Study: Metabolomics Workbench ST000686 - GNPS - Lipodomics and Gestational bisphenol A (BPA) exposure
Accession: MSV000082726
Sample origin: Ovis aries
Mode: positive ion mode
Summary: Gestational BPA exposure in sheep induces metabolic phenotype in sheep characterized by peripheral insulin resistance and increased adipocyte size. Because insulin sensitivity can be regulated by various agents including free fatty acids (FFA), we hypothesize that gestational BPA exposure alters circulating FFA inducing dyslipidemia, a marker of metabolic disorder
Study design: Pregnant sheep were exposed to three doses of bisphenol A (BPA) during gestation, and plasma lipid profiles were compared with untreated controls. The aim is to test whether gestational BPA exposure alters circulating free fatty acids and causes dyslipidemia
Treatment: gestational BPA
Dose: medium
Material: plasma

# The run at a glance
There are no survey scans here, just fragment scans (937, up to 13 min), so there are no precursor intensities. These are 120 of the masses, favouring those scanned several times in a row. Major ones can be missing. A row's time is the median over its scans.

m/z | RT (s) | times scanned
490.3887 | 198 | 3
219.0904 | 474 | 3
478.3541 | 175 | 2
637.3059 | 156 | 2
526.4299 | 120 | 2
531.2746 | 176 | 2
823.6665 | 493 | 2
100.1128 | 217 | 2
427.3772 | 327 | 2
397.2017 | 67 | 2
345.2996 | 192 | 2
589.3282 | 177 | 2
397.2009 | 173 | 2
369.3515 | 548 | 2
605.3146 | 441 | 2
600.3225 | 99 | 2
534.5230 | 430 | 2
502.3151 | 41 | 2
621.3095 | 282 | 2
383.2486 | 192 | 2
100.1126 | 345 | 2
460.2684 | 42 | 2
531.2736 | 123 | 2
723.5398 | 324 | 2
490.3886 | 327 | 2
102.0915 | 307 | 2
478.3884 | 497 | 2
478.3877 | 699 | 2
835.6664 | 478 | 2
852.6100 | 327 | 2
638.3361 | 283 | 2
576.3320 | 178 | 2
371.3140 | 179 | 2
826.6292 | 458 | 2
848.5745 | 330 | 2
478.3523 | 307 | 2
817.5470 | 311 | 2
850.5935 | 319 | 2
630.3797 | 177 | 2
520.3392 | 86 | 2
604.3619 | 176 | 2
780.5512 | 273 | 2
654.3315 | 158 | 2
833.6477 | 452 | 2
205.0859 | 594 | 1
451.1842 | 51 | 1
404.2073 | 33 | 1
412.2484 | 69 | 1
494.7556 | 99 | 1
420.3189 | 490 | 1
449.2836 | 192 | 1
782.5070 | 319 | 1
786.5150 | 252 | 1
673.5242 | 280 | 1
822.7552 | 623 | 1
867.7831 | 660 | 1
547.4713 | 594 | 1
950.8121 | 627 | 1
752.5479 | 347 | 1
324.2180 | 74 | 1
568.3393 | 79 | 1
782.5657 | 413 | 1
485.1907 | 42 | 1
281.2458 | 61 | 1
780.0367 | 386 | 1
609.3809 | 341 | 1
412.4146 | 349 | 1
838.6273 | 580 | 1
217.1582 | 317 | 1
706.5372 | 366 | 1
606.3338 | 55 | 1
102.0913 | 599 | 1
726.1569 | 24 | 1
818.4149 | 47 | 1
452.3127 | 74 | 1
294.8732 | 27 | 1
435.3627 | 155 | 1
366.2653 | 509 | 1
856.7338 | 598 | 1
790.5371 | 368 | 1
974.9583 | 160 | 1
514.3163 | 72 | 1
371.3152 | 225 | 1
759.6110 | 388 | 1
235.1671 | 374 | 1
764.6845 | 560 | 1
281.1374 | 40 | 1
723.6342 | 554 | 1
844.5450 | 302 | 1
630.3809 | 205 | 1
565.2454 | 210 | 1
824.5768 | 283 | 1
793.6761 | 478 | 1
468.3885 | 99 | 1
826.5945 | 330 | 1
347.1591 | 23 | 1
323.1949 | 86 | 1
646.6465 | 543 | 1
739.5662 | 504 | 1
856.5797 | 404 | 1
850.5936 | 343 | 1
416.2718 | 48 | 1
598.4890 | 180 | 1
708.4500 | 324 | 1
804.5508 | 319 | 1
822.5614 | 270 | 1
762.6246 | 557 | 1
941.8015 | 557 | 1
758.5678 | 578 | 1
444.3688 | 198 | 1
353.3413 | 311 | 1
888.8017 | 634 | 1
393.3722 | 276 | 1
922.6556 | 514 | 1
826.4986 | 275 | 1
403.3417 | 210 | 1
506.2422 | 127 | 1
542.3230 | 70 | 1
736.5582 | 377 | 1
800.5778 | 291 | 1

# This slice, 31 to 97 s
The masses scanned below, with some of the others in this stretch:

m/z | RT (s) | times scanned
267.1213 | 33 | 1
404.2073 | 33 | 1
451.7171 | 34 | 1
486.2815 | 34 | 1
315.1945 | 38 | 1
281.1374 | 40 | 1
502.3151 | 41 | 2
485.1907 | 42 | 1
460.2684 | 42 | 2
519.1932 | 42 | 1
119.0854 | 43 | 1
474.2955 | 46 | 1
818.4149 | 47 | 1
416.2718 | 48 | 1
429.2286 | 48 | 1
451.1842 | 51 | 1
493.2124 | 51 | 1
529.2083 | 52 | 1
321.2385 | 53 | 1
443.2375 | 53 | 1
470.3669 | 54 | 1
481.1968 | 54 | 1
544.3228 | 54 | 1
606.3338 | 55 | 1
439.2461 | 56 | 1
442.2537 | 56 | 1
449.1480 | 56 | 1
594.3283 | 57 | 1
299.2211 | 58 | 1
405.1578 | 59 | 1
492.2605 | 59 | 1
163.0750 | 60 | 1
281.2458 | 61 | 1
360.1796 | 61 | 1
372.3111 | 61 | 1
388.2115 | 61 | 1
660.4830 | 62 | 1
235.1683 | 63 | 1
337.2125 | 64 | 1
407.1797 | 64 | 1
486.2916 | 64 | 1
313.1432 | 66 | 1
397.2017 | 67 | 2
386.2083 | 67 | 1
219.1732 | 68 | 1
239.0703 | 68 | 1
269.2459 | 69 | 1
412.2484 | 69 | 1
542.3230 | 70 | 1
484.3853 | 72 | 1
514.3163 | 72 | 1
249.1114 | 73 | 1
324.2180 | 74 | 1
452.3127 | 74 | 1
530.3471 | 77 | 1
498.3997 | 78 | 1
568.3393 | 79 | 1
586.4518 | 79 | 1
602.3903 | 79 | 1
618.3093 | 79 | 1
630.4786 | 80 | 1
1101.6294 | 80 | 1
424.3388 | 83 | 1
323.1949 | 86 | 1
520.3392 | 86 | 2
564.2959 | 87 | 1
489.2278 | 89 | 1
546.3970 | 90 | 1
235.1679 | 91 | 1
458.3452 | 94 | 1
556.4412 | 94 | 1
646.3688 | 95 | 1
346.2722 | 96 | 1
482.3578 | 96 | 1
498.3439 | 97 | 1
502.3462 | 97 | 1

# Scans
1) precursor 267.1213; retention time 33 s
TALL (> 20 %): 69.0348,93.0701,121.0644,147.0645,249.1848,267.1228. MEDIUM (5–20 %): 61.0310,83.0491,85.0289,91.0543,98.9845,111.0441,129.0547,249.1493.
Composition C14H19O5+; not identified further. (p = 1.00).
Assigned peaks: 83.0491 = C5H7O+; 85.0289 = C4H5O2+; 91.0543 = C7H7+; 93.0701 = C7H9+; 111.0441 = C6H7O2+; 121.0644 = C8H9O+; 129.0547 = C6H9O3+; 147.0645 = C6H11O4+; 267.1228 = precursor
Possible structures for C14H20O6 [M+H-H2O]+ (probability): 0.06 Cc1ccc(C2OC(CO)C(O)C(C(O)CO)O2)cc1; 0.06 Cc1ccc(C2OCC(O)C(C(O)C(O)CO)O2)cc1; 0.88 none of these

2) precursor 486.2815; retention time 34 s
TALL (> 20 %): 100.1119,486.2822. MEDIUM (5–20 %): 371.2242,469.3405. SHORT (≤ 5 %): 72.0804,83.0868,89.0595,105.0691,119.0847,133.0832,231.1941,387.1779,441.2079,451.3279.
Small ions: 119.0847 C9H11+, 105.0691 C8H9+, 100.1119 C6H14N+, 89.0595 C4H9O2+, 72.0804 C4H10N+.

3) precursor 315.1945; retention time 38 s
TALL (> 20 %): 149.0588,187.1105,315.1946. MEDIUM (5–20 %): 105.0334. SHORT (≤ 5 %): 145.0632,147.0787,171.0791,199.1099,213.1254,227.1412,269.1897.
Composition C20H27O3+; not identified further. (p = 1.00). Likely class: Prenol lipids.
Assigned peaks: 105.0334 = C7H5O+; 149.0588 = C9H9O2+; 187.1105 = C13H15O+; 315.1946 = precursor

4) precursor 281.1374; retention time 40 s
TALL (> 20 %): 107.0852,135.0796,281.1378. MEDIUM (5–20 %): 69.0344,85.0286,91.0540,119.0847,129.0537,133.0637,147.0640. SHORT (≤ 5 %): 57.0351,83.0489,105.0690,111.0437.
Composition C15H21O5+; not identified further. (p = 0.99).
Assigned peaks: 69.0344 = C4H5O+; 85.0286 = C4H5O2+; 91.0540 = C7H7+; 107.0852 = C8H11+; 119.0847 = C9H11+; 129.0537 = C6H9O3+; 133.0637 = C9H9O+; 135.0796 = C9H11O+; 147.0640 = C6H11O4+; 281.1378 = precursor

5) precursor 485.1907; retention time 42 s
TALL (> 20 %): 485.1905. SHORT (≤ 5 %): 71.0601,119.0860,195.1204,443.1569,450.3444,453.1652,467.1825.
Tentatively COC(CN(C)C(=O)c1ccccc1F)C(C)CN(C(C)CO)S(=O)(=O)c1ccc(F)cc1 (C23H30F2N2O5S, [M+H]+). (p = 0.59).
Assigned peaks: 71.0601 = C3H7N2+; 443.1569 = C21H27F2NO5S+•; 453.1652 = C22H27F2N2O4S+; 467.1825 = C23H29F2N2O4S+; 485.1905 = precursor
Possible structures for C23H30F2N2O5S [M+H]+ (probability): 0.59 COC(CN(C)C(=O)c1ccccc1F)C(C)CN(C(C)CO)S(=O)(=O)c1ccc(F)cc1; 0.41 none of these

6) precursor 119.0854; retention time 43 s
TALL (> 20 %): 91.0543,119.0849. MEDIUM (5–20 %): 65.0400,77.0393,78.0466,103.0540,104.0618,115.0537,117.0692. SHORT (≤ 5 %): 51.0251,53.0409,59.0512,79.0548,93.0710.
Composition C9H11+; not identified further. (p = 1.00). Likely class: Benzene and substituted derivatives.
Assigned peaks: 77.0393 = C6H5+; 78.0466 = C6H6+•; 79.0548 = C6H7+; 91.0543 = C7H7+; 103.0540 = C8H7+; 104.0618 = C8H8+•; 119.0849 = precursor

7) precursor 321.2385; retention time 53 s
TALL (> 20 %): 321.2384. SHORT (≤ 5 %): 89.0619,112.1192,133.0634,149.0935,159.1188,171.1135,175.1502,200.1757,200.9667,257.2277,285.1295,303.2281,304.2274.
Composition C18H34NaO3+; not identified further. Another ion of the same compound would help confirm this.

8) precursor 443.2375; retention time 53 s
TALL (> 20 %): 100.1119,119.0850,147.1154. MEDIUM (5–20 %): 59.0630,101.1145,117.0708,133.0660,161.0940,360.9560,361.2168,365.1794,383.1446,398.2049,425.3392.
Small ions: 119.0850 C9H11+, 117.0708 C9H9+, 100.1119 C6H14N+.

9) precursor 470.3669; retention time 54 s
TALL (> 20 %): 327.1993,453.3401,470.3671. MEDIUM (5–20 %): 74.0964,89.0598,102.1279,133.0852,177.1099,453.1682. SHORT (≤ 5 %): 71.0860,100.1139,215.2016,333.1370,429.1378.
Composition C23H52NO8+; not identified further. (p = 0.98). Likely class: Organooxygen compounds.
Assigned peaks: 71.0860 = C5H11+; 89.0598 = C4H9O2+; 133.0852 = C6H13O3+; 215.2016 = C13H27O2+; 327.1993 = C14H31O8+; 453.3401 = C23H49O8+; 470.3671 = precursor

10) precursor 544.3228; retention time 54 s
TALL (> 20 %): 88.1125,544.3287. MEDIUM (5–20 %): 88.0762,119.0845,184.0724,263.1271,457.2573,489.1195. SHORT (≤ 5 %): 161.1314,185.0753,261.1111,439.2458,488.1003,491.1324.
Small ions: 88.1125 C5H14N+, 88.0762 C4H10NO+.

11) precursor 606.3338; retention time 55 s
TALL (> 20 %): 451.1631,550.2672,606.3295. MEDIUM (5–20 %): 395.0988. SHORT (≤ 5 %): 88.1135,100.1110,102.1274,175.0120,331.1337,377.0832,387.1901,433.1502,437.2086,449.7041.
Small ions: 102.1274 C6H16N+, 100.1110 C6H14N+.

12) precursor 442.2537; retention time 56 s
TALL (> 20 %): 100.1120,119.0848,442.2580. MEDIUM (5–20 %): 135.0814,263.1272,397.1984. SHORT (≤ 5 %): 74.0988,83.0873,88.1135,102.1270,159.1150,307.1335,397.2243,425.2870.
Small ions: 119.0848 C9H11+, 100.1120 C6H14N+.

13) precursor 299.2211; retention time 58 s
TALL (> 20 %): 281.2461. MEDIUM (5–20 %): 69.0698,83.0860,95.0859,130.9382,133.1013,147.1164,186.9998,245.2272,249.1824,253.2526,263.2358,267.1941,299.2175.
Precursor loses CH4O to 267.1941. Small ions: 95.0859 C7H11+, 83.0860 C6H11+, 69.0698 C5H9+.

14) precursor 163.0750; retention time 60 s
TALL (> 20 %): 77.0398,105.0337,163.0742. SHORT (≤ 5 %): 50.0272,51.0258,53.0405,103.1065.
Composition C10H11O2+; not identified further. Possibly formed in the source. (p = 0.91).
Assigned peaks: 105.0337 = C7H5O+; 163.0742 = precursor

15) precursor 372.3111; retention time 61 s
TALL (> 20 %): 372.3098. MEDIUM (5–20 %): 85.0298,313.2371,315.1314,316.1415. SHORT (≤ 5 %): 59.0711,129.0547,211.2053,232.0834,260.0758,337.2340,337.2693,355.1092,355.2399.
Best ion formula, uncertain: C21H42NO4+.

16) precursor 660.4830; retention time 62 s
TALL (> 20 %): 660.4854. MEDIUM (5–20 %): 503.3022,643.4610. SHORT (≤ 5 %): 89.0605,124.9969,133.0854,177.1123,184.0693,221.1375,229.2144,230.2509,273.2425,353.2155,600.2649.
Likely formula C32H66O12 ([M+NH4]+, ion C32H70NO12+). (p = 0.94). Likely class: Organooxygen compounds.
Assigned peaks: 89.0605 = C4H9O2+; 133.0854 = C6H13O3+; 177.1123 = C8H17O4+; 221.1375 = C10H21O5+; 229.2144 = C14H29O2+; 273.2425 = C16H33O3+; 353.2155 = C16H33O8+; 503.3022 = C22H47O12+; 643.4610 = C32H67O12+; 660.4854 = precursor
Possible structures for C32H66O12 [M+NH4]+ (probability): 0.44 CCCCCCCCCCOCCOCCOCCOCCOCCOCCOCCOCCOCCOCCOCCO; 0.56 none of these

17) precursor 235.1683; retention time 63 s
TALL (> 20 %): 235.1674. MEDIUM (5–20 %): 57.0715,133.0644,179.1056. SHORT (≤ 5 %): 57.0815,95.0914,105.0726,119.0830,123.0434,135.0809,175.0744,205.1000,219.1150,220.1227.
Likely formula C15H22O2 ([M+H]+, ion C15H23O2+). (p = 0.99).
Assigned peaks: 123.0434 = C7H7O2+; 133.0644 = C9H9O+; 135.0809 = C9H11O+; 179.1056 = C11H15O2+; 235.1674 = precursor
Possible structures for C15H22O2 [M+H]+ (probability): 0.29 CCc1ccc(C(=O)OC(CC)C(C)C)cc1; 0.04 Petasol, C=C(C)C1CC2(C)C(=CC1=O)CCC(O)C2C; 0.04 3,5-Di-tert-butylsalicylaldehyde, CC(C)(C)c1cc(C=O)c(O)c(C(C)(C)C)c1; 0.63 none of these

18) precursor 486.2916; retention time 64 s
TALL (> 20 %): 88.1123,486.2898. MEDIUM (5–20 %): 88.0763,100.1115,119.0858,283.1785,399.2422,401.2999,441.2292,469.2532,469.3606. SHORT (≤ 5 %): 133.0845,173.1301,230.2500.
Small ions: 119.0858 C9H11+, 100.1115 C6H14N+, 88.1123 C5H14N+, 88.0763 C4H10NO+.

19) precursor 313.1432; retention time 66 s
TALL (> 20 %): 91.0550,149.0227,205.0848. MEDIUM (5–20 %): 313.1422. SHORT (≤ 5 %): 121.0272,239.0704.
Composition C19H21O4+; not identified further. (p = 1.00). Likely class: Benzene and substituted derivatives.
Assigned peaks: 91.0550 = C7H7+; 149.0227 = C8H5O3+; 205.0848 = C12H13O3+; 313.1422 = precursor

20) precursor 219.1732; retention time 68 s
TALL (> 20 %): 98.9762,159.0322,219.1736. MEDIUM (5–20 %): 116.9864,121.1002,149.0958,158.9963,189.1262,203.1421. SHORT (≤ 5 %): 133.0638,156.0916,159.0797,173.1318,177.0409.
Best ion formula, uncertain: C15H23O+. The call may need more than this one scan. Some main peaks are unassigned, so the spectrum may be mixed.

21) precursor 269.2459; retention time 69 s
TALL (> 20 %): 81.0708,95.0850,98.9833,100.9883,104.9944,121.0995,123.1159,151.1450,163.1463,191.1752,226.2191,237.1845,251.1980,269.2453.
Best ion formula, uncertain: C17H33O2+. This scan alone may not settle the call.

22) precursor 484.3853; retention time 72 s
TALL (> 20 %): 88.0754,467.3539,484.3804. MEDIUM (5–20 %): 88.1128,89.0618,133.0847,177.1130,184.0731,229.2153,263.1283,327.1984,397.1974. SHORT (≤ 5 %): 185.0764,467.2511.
Composition C24H54NO8+; not identified further. (p = 0.97). Likely class: Organooxygen compounds.
Assigned peaks: 133.0847 = C6H13O3+; 177.1130 = C8H17O4+; 229.2153 = C14H29O2+; 327.1984 = C14H31O8+; 467.3539 = C24H51O8+; 484.3804 = precursor

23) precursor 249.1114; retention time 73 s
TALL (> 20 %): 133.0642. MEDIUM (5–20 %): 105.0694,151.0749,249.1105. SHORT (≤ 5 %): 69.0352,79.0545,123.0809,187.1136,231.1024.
Composition C14H17O4+; not identified further. (p = 1.00).
Assigned peaks: 79.0545 = C6H7+; 105.0694 = C8H9+; 133.0642 = C9H9O+; 151.0749 = C9H11O2+; 231.1024 = C14H15O3+; 249.1105 = precursor

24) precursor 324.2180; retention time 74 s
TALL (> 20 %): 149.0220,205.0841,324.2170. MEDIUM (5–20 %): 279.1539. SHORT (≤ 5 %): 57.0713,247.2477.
Composition C18H30NO4+; not identified further. (p = 0.93). Likely class: Benzene and substituted derivatives.
Assigned peaks: 149.0220 = C8H5O3+; 324.2170 = precursor

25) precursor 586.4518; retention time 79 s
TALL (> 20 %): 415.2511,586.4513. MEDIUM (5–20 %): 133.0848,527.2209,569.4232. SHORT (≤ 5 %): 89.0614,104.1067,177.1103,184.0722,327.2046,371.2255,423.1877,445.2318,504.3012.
Likely formula C29H60O10 ([M+NH4]+, ion C29H64NO10+). (p = 0.92). Likely class: Organooxygen compounds.
Assigned peaks: 133.0848 = C6H13O3+; 371.2255 = C16H35O9+; 415.2511 = C18H39O10+; 569.4232 = C29H61O10+; 586.4513 = precursor
Possible structures for C29H60O10 [M+NH4]+ (probability): 0.24 CCCCCCCCCCCOCCOCCOCCOCCOCCOCCOCCOCCOCCO; 0.05 CCCCCCCCCC(C)OCCOCCOCCOCCOCCOCCOCCOCCOCCO (in silico); 0.71 none of these

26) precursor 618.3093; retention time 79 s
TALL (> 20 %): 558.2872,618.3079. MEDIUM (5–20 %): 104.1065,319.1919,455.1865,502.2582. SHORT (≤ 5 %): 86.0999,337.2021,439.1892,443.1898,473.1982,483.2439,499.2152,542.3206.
Precursor loses C2H4O2 to 558.2872. Small ions: 104.1065 C5H14NO+.

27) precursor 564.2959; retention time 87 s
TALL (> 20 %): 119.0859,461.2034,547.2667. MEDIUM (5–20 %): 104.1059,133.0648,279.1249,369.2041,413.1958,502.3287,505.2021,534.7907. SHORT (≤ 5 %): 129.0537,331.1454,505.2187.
Best ion formula, uncertain: C33H42NO7+. (p = 0.57).
Assigned peaks: 119.0859 = C9H11+; 129.0537 = C6H9O3+; 133.0648 = C9H9O+; 279.1249 = C18H17NO2+•; 369.2041 = C23H29O4+; 413.1958 = C24H29O6+; 505.2187 = C30H33O7+; 547.2667 = C33H39O7+

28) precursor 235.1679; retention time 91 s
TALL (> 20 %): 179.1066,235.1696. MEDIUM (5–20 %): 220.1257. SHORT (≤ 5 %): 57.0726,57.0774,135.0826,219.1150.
[M+H]+ of C15H22O2; a weak lead is 3,5-Ditert-butyl-4-hydroxybenzaldehyde, CC(C)(C)c1cc(C=O)cc(C(C)(C)C)c1O or something close to it. (p = 0.63).
Assigned peaks: 179.1066 = C11H15O2+; 235.1696 = precursor
Possible structures for C15H22O2 [M+H]+ (probability): 0.37 3,5-Ditert-butyl-4-hydroxybenzaldehyde, CC(C)(C)c1cc(C=O)cc(C(C)(C)C)c1O; 0.11 3,5-Di-tert-butylsalicylaldehyde, CC(C)(C)c1cc(C=O)c(O)c(C(C)(C)C)c1; 0.52 none of these

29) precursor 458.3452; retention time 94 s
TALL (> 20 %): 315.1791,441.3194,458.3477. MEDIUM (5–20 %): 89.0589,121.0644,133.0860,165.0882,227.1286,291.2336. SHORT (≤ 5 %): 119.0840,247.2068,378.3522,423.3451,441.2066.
Likely formula C25H44O6 ([M+NH4]+, ion C25H48NO6+). (p = 0.97). Likely class: Benzene and substituted derivatives.
Assigned peaks: 119.0840 = C9H11+; 121.0644 = C8H9O+; 227.1286 = C12H19O4+; 315.1791 = C16H27O6+; 441.3194 = C25H45O6+; 458.3477 = precursor
Possible structures for C25H44O6 [M+NH4]+ (probability): 0.50 CCCCCCC(C)(C)c1ccc(OCCOCCOCCOCCOCCO)cc1; 0.06 CCCCCCCCCc1ccc(OCCOCCOCCOCCOCCO)cc1; 0.04 CCC(C)CCC(CC)c1ccc(OCCOCCOCCOCCOCCO)cc1; 0.04 CCCCCC(C)(CC)c1ccc(OCCOCCOCCOCCOCCO)cc1; 0.36 none of these

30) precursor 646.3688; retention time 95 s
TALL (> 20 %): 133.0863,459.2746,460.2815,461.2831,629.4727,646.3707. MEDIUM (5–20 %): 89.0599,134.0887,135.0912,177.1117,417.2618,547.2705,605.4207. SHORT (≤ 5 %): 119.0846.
Small ions: 135.0912 C8H11N2+, 133.0863 C6H13O3+, 89.0599 C4H9O2+.

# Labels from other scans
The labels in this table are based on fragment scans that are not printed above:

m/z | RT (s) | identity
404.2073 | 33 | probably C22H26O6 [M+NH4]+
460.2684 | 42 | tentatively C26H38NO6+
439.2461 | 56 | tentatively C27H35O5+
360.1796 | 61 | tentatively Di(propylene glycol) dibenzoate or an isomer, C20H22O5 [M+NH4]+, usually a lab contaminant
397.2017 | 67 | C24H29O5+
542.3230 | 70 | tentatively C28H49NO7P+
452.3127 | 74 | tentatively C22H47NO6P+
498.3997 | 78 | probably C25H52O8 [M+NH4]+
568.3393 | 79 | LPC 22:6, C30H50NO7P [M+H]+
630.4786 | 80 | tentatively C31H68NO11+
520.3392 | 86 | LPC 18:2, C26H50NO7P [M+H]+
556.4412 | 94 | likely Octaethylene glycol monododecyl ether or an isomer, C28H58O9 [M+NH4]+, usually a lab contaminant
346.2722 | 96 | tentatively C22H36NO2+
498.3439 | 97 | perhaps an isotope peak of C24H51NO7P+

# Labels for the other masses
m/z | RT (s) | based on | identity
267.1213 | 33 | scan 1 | C14H19O5+
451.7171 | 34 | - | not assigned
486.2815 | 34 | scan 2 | not assigned
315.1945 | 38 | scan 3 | C20H27O3+
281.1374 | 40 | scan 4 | C15H21O5+
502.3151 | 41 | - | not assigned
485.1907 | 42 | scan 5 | tentatively COC(CN(C)C(=O)c1ccccc1F)C(C)CN(C(C)CO)S(=O)(=O)c1ccc(F)cc1, C23H30F2N2O5S [M+H]+
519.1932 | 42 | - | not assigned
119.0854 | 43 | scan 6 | C9H11+
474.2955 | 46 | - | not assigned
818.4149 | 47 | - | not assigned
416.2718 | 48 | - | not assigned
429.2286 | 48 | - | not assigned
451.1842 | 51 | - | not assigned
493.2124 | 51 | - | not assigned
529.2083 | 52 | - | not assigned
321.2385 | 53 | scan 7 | probably C18H34NaO3+
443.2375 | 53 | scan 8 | not assigned
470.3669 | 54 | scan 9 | C23H52NO8+
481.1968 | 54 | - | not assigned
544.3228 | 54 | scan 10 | not assigned
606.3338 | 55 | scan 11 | not assigned
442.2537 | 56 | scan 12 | not assigned
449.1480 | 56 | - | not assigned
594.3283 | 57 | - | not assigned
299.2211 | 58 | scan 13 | not assigned
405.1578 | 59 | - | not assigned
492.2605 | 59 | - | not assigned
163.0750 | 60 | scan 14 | probably C10H11O2+
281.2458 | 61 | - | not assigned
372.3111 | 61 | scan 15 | tentatively C21H42NO4+
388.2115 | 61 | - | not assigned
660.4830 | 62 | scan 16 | probably C32H66O12 [M+NH4]+
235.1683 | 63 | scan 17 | probably C15H22O2 [M+H]+
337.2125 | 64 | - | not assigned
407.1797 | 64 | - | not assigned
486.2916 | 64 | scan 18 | not assigned
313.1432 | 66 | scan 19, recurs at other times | C19H21O4+ (perhaps background, or a peak's tail)
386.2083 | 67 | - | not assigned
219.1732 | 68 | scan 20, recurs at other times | tentatively C15H23O+ (the spectrum may be mixed) (perhaps background, or a peak's tail)
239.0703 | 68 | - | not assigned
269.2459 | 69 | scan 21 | tentatively C17H33O2+
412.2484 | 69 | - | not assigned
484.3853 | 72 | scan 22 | C24H54NO8+
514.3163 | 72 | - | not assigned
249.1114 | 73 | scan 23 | C14H17O4+
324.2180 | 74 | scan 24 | C18H30NO4+
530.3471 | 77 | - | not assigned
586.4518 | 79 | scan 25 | probably C29H60O10 [M+NH4]+
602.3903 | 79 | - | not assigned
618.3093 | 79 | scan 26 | not assigned
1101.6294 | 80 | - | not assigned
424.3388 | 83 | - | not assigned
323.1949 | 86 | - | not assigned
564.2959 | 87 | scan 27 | tentatively C33H42NO7+
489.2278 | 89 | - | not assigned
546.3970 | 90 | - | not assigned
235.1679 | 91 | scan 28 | tentatively 3,5-Ditert-butyl-4-hydroxybenzaldehyde or an isomer, C15H22O2 [M+H]+, usually a lab contaminant
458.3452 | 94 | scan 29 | probably C25H44O6 [M+NH4]+
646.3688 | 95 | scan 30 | not assigned
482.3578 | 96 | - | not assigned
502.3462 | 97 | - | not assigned